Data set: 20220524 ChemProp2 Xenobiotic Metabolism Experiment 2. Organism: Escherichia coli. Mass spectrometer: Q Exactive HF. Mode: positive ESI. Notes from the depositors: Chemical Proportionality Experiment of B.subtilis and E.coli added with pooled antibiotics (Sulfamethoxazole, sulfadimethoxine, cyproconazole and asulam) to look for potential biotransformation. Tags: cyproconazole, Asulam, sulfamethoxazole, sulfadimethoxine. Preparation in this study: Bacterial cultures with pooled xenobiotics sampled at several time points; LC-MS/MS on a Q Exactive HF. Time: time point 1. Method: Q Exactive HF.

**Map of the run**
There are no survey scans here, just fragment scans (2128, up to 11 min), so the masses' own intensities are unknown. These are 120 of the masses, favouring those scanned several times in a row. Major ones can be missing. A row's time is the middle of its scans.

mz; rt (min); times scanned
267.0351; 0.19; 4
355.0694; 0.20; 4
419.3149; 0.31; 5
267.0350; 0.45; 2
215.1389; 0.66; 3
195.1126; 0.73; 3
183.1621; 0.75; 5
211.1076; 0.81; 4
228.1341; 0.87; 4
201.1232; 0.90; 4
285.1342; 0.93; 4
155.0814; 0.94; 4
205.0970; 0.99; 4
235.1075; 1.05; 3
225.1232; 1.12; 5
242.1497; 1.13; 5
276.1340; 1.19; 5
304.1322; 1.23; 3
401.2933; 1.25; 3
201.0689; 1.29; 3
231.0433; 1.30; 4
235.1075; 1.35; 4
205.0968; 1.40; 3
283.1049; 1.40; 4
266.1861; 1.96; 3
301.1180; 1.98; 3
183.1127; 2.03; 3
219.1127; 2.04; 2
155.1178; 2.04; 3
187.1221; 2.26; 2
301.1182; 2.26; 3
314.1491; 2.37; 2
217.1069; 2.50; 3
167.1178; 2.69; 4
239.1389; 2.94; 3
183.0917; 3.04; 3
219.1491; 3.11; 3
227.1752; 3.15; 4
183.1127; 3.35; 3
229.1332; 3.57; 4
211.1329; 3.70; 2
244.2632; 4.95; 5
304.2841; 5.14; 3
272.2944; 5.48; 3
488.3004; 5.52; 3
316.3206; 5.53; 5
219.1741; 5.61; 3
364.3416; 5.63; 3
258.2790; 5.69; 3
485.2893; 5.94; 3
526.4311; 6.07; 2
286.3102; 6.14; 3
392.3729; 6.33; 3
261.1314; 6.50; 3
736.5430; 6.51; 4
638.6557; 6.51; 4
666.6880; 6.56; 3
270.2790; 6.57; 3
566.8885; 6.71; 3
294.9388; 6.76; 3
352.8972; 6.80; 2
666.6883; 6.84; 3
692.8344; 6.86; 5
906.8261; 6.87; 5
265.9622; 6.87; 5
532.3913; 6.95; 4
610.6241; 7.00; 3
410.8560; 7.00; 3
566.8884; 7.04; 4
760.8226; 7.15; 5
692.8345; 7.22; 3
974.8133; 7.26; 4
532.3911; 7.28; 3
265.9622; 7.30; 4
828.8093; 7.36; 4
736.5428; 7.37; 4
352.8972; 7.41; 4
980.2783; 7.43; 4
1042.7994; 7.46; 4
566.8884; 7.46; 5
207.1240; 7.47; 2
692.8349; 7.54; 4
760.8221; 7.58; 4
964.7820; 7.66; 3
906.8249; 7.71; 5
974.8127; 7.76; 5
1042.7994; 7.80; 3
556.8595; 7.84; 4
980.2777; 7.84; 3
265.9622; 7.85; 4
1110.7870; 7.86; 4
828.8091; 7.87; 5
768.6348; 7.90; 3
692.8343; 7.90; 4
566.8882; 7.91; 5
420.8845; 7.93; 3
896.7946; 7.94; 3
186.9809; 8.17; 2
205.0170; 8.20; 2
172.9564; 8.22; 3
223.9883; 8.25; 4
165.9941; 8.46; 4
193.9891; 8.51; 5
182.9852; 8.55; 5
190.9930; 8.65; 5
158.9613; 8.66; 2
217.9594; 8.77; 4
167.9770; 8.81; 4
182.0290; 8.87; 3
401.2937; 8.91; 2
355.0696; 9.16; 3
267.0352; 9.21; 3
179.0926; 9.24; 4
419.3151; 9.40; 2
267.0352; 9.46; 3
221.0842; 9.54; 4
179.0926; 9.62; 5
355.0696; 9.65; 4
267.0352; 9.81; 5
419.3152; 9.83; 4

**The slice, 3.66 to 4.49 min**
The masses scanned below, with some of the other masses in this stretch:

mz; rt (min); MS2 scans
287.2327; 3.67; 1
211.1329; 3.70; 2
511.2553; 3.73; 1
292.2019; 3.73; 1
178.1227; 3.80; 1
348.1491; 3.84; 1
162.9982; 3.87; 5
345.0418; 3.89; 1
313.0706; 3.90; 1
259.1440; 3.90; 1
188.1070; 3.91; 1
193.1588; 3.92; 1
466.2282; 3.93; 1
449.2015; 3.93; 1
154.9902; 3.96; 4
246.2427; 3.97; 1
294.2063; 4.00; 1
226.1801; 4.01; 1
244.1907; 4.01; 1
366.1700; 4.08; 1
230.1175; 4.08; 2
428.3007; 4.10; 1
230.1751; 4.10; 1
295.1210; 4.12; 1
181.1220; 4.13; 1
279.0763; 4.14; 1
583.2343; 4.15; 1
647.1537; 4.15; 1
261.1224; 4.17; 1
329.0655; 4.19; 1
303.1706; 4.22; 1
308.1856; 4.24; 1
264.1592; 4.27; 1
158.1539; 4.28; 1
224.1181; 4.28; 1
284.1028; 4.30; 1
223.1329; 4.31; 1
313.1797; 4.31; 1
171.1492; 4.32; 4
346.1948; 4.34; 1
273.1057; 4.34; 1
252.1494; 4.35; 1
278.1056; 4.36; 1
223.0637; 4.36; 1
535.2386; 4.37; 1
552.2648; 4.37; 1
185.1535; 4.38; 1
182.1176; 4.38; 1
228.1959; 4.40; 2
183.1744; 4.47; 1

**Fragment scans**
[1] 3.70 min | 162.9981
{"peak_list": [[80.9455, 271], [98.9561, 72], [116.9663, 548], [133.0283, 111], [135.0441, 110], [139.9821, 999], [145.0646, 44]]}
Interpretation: Reads as inorganic or metal-containing ion. This scan alone may not settle the call. Confidence 0.78.

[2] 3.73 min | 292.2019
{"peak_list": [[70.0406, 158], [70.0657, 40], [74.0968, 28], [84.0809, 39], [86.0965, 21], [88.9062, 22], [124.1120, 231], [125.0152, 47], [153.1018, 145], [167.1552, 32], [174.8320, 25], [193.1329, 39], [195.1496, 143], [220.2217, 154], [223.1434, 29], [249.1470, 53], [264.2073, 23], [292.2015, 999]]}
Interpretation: Small ions: 124.1120 C8H14N+, 86.0965 C5H12N+, 84.0809 C5H10N+, 74.0968 C4H12N+. Commonly read as 84.0809 (lysine or pipecolate immonium), though other structures fit. Formula: undetermined. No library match.

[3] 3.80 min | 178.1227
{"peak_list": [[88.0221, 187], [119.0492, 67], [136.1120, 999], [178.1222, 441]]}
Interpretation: Losses from the precursor: C2H2O to 136.1120. Likely formula C11H15NO ([M+H]+, ion C11H16NO+). Confidence 0.82.

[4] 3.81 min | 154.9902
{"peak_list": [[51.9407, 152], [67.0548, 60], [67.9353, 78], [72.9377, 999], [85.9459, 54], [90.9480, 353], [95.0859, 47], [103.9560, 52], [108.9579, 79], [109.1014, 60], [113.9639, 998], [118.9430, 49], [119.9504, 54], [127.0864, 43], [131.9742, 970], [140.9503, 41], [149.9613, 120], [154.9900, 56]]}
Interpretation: Reads as inorganic or metal-containing ion. Confidence 0.80.

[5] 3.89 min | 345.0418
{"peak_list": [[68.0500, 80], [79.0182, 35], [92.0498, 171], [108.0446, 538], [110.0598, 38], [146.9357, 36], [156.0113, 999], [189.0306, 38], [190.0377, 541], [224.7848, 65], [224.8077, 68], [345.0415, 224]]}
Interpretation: Likely formula C12H13ClN4O4S ([M+H]+, ion C12H14ClN4O4S+). Confidence 0.81. Class: Benzene and substituted derivatives.
Candidates for C12H13ClN4O4S [M+H]+, with the chance of each:
- COc1nc(NS(=O)(=O)c2ccc(N)cc2)c(Cl)c(OC)n1, p=0.22
- none of these, p=0.78

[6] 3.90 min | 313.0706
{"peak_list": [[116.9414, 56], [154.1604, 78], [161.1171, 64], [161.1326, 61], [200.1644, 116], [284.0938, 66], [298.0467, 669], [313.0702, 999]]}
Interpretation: Likely formula C17H12O6 ([M+H]+, ion C17H13O6+). This scan alone may not settle the call. Confidence 0.89.
Candidates for C17H14O7 [M+H-H2O]+, with the chance of each:
- malvidin, COc1cc(-c2[o+]c3cc(O)cc(O)c3cc2O)cc(OC)c1[O-], p=0.16
- none of these, p=0.84

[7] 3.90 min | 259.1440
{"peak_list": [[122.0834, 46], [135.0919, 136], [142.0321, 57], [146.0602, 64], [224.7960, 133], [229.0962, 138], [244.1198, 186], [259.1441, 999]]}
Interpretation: Fragment formulas: 146.0602 C9H8NO+, 135.0919 C8H11N2+. Ion formula C15H19N2O2+; adduct and structure open.

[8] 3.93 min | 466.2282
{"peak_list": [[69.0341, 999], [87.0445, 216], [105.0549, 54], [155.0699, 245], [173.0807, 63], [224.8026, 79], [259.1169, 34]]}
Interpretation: Tentatively CC(O)CC(=O)OC(C)CC(=O)OC(C)CC(=O)OC(C)CC(=O)OC(C)CC(=O)O (C20H32O11, [M+NH4]+). Confidence 0.67. Class: Carboxylic acids and derivatives.
Candidates for C20H32O11 [M+NH4]+, with the chance of each:
- CC(O)CC(=O)OC(C)CC(=O)OC(C)CC(=O)OC(C)CC(=O)OC(C)CC(=O)O, p=0.67
- none of these, p=0.33

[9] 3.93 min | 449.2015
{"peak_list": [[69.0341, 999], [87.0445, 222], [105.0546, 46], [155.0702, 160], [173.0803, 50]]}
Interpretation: Appears at about the same time as scan 8, and together they fit one molecule, C20H32O11, as [M+NH4]+ there and [M+H]+ here. [M+H]+ of C20H32O11, probably CC(O)CC(=O)OC(C)CC(=O)OC(C)CC(=O)OC(C)CC(=O)OC(C)CC(=O)O. Confidence 0.77. Class: Carboxylic acids and derivatives.
Candidates for C20H32O11 [M+H]+, with the chance of each:
- CC(O)CC(=O)OC(C)CC(=O)OC(C)CC(=O)OC(C)CC(=O)OC(C)CC(=O)O, p=0.77
- none of these, p=0.23

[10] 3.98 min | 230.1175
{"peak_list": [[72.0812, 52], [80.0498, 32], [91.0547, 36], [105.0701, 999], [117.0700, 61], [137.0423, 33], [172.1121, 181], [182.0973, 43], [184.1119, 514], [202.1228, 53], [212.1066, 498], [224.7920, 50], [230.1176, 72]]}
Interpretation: Likely formula C14H15NO2 ([M+H]+, ion C14H16NO2+). Confidence 0.99.

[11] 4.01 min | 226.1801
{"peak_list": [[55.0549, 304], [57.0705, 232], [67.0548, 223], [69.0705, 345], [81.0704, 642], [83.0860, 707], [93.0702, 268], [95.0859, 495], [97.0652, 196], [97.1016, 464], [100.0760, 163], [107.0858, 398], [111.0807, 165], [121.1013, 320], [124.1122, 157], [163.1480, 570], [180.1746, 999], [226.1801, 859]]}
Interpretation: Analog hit: FA 13:1;O2 | [M+H-H2O]+ | delta -0.9840 | +HN -O. That gives C13H24NO2+. Likely change: O replaced by NH (such as acid to amide). Treat the relationship as a lead only.

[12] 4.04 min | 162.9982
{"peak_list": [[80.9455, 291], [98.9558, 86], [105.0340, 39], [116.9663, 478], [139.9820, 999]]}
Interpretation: Reads as inorganic or metal-containing ion. Confidence 0.80.

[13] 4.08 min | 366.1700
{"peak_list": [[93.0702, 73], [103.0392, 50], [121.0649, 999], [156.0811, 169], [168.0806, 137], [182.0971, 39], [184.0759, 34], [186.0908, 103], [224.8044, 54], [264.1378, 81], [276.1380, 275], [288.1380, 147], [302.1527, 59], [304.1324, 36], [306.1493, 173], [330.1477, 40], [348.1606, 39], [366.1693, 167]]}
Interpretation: Fragment formulas: 306.1493 C20H20NO2+, 276.1380 C19H18NO+, 121.0649 C8H9O+. Ion formula C22H24NO4+; adduct and structure open. Confidence 0.95.

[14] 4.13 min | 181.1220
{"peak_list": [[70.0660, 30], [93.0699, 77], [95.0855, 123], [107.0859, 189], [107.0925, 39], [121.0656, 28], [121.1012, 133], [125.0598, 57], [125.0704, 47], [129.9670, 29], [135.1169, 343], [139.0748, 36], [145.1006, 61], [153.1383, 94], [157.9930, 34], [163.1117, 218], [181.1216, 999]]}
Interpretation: Losses from the precursor: H2O to 163.1117, 2 H2O to 145.1006, CH2O2 to 135.1169, C2H4O2 to 121.1012. Fragment formulas: 163.1117 C11H15O+, 135.1169 C10H15+, 121.1012 C9H13+, 107.0859 C8H11+, 95.0855 C7H11+, 93.0699 C7H9+. Tentatively Dihydroactinidiolide, CC1(C)CCCC2(C)OC(=O)C=C12 (C11H16O2, [M+H]+). Confidence 0.57. Class: Benzofurans.
Candidates for C11H16O2 [M+H]+, with the chance of each:
- Dihydroactinidiolide, CC1(C)CCCC2(C)OC(=O)C=C12, p=0.57
- 2-(3,3-dimethyl-2-bicyclo[2.2.1]heptanylidene)acetic acid, CC1(C)C(=CC(=O)O)C2CCC1C2, p=0.03
- none of these, p=0.40

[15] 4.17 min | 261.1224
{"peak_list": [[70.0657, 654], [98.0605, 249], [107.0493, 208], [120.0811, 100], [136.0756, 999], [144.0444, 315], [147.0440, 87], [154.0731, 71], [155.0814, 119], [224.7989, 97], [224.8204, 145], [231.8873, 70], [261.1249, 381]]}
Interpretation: Likely cyclo(tyrosyl-prolyl), O=C1NC(Cc2ccc(O)cc2)C(=O)N2CCCC12 or a close isomer (C14H16N2O3, [M+H]+). Confidence 0.83. Class: Carboxylic acids and derivatives.

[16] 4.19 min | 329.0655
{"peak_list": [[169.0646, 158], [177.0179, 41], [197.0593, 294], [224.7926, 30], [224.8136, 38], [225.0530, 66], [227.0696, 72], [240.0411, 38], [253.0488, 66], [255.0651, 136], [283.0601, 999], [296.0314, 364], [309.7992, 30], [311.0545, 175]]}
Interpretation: Likely formula C17H12O7 ([M+H]+, ion C17H13O7+). Confidence 0.96.

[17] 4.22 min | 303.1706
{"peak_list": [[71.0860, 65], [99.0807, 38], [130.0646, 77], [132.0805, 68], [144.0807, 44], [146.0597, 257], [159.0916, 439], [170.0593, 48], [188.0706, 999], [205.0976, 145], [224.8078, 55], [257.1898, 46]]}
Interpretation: Assigned product ions: 205.0976 C11H13N2O2+, 188.0706 C11H10NO2+, 159.0916 C10H11N2+, 146.0597 C9H8NO+, 132.0805 C9H10N+, 130.0646 C9H8N+. Likely formula C17H22N2O3 ([M+H]+, ion C17H23N2O3+). Confidence 1.00. Class: Carboxylic acids and derivatives.
Candidates for C17H22N2O3 [M+H]+, with the chance of each:
- 2-(hexanoylamino)-3-(1H-indol-3-yl)propanoic acid, CCCCCC(=O)NC(Cc1c[nH]c2ccccc12)C(=O)O (in silico), p=0.09
- 3-(1H-indol-3-yl)-2-(3-methylpentanoylamino)propanoic acid, CCC(C)CC(=O)NC(Cc1c[nH]c2ccccc12)C(=O)O, p=0.08
- CC(C)C(C)C(=O)NC(Cc1c[nH]c2ccccc12)C(=O)O, p=0.07
- none of these, p=0.76

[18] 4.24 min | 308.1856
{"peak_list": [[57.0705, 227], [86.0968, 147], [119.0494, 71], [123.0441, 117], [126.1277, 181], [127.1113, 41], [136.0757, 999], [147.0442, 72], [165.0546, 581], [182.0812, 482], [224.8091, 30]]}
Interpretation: Putatively Tyr-C8:0 (C17H25NO4, [M+H]+): CCCCCCCC(=O)NC(Cc1ccc(O)cc1)C(=O)O. Class: Carboxylic acids and derivatives.

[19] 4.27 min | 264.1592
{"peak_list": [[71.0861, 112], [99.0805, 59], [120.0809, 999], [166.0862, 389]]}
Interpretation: Likely formula C15H21NO3 ([M+H]+, ion C15H22NO3+). Confidence 0.98. Class: Carboxylic acids and derivatives.
Candidates for C15H21NO3 [M+H]+, with the chance of each:
- Phe-C6:0, CCCCCC(=O)NC(Cc1ccccc1)C(=O)O, p=0.10
- 2-(4-methylpentanoylamino)-3-phenylpropanoic acid, CC(C)CCC(=O)NC(Cc1ccccc1)C(=O)O, p=0.07
- none of these, p=0.83

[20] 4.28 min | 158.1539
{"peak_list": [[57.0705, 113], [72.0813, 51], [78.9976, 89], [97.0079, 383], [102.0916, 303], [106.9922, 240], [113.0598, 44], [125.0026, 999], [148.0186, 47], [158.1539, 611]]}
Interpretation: Losses from the precursor: C4H8 to 102.0916. Likely formula C9H19NO ([M+H]+, ion C9H20NO+). Much of the strong signal is not assigned to this ion.

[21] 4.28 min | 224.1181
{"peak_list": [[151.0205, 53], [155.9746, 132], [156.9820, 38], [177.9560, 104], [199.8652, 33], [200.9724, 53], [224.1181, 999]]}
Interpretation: Reads as inorganic or metal-containing ion. This scan alone may not settle the call. Confidence 0.78.

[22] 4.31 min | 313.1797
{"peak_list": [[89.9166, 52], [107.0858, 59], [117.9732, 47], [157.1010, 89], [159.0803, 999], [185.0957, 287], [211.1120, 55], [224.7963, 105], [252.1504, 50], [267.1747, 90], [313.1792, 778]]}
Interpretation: Assigned ions: 267.1747 C19H23O+, 185.0957 C13H13O+, 159.0803 C11H11O+. Ion formula C20H25O3+; adduct and structure open. Confidence 1.00. Class: Prenol lipids.

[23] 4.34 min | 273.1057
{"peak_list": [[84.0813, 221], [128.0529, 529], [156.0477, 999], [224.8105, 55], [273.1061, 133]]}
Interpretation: Fragment formulas: 156.0477 C7H10NOS+, 128.0529 C6H10NS+, 84.0813 C5H10N+. Ion formula C15H17N2OS+; adduct and structure open. Confidence 0.97.

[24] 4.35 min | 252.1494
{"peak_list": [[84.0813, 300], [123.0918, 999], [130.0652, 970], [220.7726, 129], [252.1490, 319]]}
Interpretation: Ion formula C16H18N3+; adduct and structure open. Confidence 0.99. Class: Indoles and derivatives.
Candidates for C16H17N3 [M+H]+, with the chance of each:
- N-(1H-indol-3-ylmethyl)-1-pyridin-2-ylethanamine, CC(NCc1c[nH]c2ccccc12)c1ccccn1, p=0.12
- none of these, p=0.88

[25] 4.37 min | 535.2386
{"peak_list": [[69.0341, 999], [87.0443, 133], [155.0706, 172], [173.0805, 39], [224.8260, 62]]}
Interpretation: [M+H]+ of C24H38O13, probably CC(O)CC(=O)OC(C)CC(=O)OC(C)CC(=O)OC(C)CC(=O)OC(C)CC(=O)OC(C)CC(=O)O. Confidence 0.74.
Candidates for C24H38O13 [M+H]+, with the chance of each:
- CC(O)CC(=O)OC(C)CC(=O)OC(C)CC(=O)OC(C)CC(=O)OC(C)CC(=O)OC(C)CC(=O)O, p=0.74
- none of these, p=0.26

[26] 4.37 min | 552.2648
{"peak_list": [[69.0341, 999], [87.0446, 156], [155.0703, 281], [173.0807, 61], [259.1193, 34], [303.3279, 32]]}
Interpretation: Comes out with scan 25, and together they fit one molecule, C24H38O13, as [M+H]+ there and [M+NH4]+ here. Peaks explained: 155.0703 C8H11O3+, 87.0446 C4H7O2+, 69.0341 C4H5O+. [M+NH4]+ of C24H38O13, probably CC(O)CC(=O)OC(C)CC(=O)OC(C)CC(=O)OC(C)CC(=O)OC(C)CC(=O)OC(C)CC(=O)O. Confidence 0.79. Class: Carboxylic acids and derivatives.
Candidates for C24H38O13 [M+NH4]+, with the chance of each:
- CC(O)CC(=O)OC(C)CC(=O)OC(C)CC(=O)OC(C)CC(=O)OC(C)CC(=O)OC(C)CC(=O)O, p=0.79
- none of these, p=0.21

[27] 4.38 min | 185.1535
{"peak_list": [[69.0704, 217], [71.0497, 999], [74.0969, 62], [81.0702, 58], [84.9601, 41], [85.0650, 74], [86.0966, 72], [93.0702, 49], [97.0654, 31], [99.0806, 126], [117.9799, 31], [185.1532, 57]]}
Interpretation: A weak lead: FA 11:1, C11H20O2, [M+H]+. Confidence 0.53.

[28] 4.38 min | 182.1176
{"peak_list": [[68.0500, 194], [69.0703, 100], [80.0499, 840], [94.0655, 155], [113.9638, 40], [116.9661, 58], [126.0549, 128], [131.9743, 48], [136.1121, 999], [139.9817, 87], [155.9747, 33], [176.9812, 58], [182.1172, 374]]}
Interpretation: Fragment formulas: 136.1121 C9H14N+, 80.0499 C5H6N+, 68.0500 C4H6N+. Likely formula C10H15NO2 ([M+H]+, ion C10H16NO2+). Confidence 0.97. Class: Carboxylic acids and derivatives.
Candidates for C10H15NO2 [M+H]+, with the chance of each:
- 4-methyl-2-(1h-pyrrol-1-yl)pentanoic acid, CC(C)CC(C(=O)O)n1cccc1, p=0.24
- 3-methyl-2-pyrrol-1-ylpentanoic acid, CCC(C)C(C(=O)O)n1cccc1, p=0.06
- none of these, p=0.70

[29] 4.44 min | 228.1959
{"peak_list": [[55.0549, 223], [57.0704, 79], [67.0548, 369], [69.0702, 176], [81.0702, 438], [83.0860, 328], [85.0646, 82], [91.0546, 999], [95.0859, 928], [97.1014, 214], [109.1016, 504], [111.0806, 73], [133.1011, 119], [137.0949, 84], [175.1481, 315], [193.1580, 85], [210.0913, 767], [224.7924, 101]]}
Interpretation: Assigned ions: 109.1016 C8H13+, 95.0859 C7H11+, 91.0546 C7H7+. Ion formula C13H26NO2+; adduct and structure open. Confidence 0.98.

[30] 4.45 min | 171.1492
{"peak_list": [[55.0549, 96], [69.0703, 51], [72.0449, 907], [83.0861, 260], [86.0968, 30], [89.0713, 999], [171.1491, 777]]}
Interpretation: Likely formula C9H18N2O ([M+H]+, ion C9H19N2O+). Confidence 0.90.
Candidates for C9H18N2O [M+H]+, with the chance of each:
- 3-Cyclohexyl-1,1-dimethylurea, CN(C)C(=O)NC1CCCCC1, p=0.28
- none of these, p=0.72

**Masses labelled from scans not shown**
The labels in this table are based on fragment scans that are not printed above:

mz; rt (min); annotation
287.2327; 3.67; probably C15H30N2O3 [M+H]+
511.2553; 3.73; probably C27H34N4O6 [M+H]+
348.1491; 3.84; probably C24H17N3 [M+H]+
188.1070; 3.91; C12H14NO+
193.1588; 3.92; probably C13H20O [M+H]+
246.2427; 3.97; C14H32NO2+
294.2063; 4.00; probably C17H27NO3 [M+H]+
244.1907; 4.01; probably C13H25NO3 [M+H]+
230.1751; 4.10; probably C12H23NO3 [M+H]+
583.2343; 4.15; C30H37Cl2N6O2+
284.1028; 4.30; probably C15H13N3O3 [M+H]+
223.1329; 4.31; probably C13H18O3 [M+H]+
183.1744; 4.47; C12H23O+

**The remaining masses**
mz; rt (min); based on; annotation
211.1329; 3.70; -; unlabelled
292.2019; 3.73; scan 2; unlabelled
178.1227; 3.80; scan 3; probably C11H15NO [M+H]+
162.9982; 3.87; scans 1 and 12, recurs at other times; probably an inorganic or metal-containing ion (perhaps background, or a peak's tail)
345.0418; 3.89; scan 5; probably C12H13ClN4O4S [M+H]+
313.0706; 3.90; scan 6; probably C17H12O6 [M+H]+
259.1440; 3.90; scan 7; probably C15H19N2O2+
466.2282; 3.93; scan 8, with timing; probably [M+NH4]+ of the molecule that gives 449.2015 (C20H32O11)
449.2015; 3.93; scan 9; likely CC(O)CC(=O)OC(C)CC(=O)OC(C)CC(=O)OC(C)CC(=O)OC(C)CC(=O)O, C20H32O11 [M+H]+
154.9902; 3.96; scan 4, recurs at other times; probably an inorganic or metal-containing ion (perhaps background, or a peak's tail)
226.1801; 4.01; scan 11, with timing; probably [M+H-H2O]+ of the molecule that gives 244.1907 (C13H25NO3)
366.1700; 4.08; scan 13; C22H24NO4+
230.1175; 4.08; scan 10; probably C14H15NO2 [M+H]+
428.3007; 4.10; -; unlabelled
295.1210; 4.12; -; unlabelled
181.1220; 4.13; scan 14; tentatively Dihydroactinidiolide, C11H16O2 [M+H]+
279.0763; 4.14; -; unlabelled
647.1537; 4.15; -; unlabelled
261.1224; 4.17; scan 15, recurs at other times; likely cyclo(tyrosyl-prolyl) or an isomer, C14H16N2O3 [M+H]+ (perhaps background, or a peak's tail)
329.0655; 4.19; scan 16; probably C17H12O7 [M+H]+
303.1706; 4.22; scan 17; probably C17H22N2O3 [M+H]+
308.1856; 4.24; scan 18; putatively Tyr-C8:0, C17H25NO4 [M+H]+
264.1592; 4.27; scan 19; probably C15H21NO3 [M+H]+
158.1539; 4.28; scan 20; probably C9H19NO [M+H]+ (the spectrum may be mixed)
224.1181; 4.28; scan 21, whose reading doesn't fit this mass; unlabelled
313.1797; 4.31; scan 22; C20H25O3+
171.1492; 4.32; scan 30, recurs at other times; probably C9H18N2O [M+H]+ (perhaps background, or a peak's tail)
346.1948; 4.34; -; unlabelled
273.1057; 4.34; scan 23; C15H17N2OS+
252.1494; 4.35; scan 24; C16H18N3+
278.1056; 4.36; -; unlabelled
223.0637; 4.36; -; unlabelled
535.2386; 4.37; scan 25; likely CC(O)CC(=O)OC(C)CC(=O)OC(C)CC(=O)OC(C)CC(=O)OC(C)CC(=O)OC(C)CC(=O)O, C24H38O13 [M+H]+, usually a lab contaminant
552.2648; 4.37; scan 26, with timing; probably [M+NH4]+ of the molecule that gives 535.2386 (C24H38O13), usually a lab contaminant
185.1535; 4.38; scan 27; tentatively FA 11:1, C11H20O2 [M+H]+
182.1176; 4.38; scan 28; probably C10H15NO2 [M+H]+
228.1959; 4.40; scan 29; C13H26NO2+

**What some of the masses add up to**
- At 3.93 min, 2 masses probably come from one molecule, likely CC(O)CC(=O)OC(C)CC(=O)OC(C)CC(=O)OC(C)CC(=O)OC(C)CC(=O)O (C20H32O11): 449.2015 [M+H]+ and 466.2282 [M+NH4]+.
- At 4.01 min, 2 masses probably come from one molecule, C13H25NO3: 244.1907 [M+H]+ and 226.1801 [M+H-H2O]+.
- At 4.37 min, 2 masses probably come from one molecule, likely CC(O)CC(=O)OC(C)CC(=O)OC(C)CC(=O)OC(C)CC(=O)OC(C)CC(=O)OC(C)CC(=O)O (C24H38O13), usually a lab contaminant: 535.2386 [M+H]+ and 552.2648 [M+NH4]+.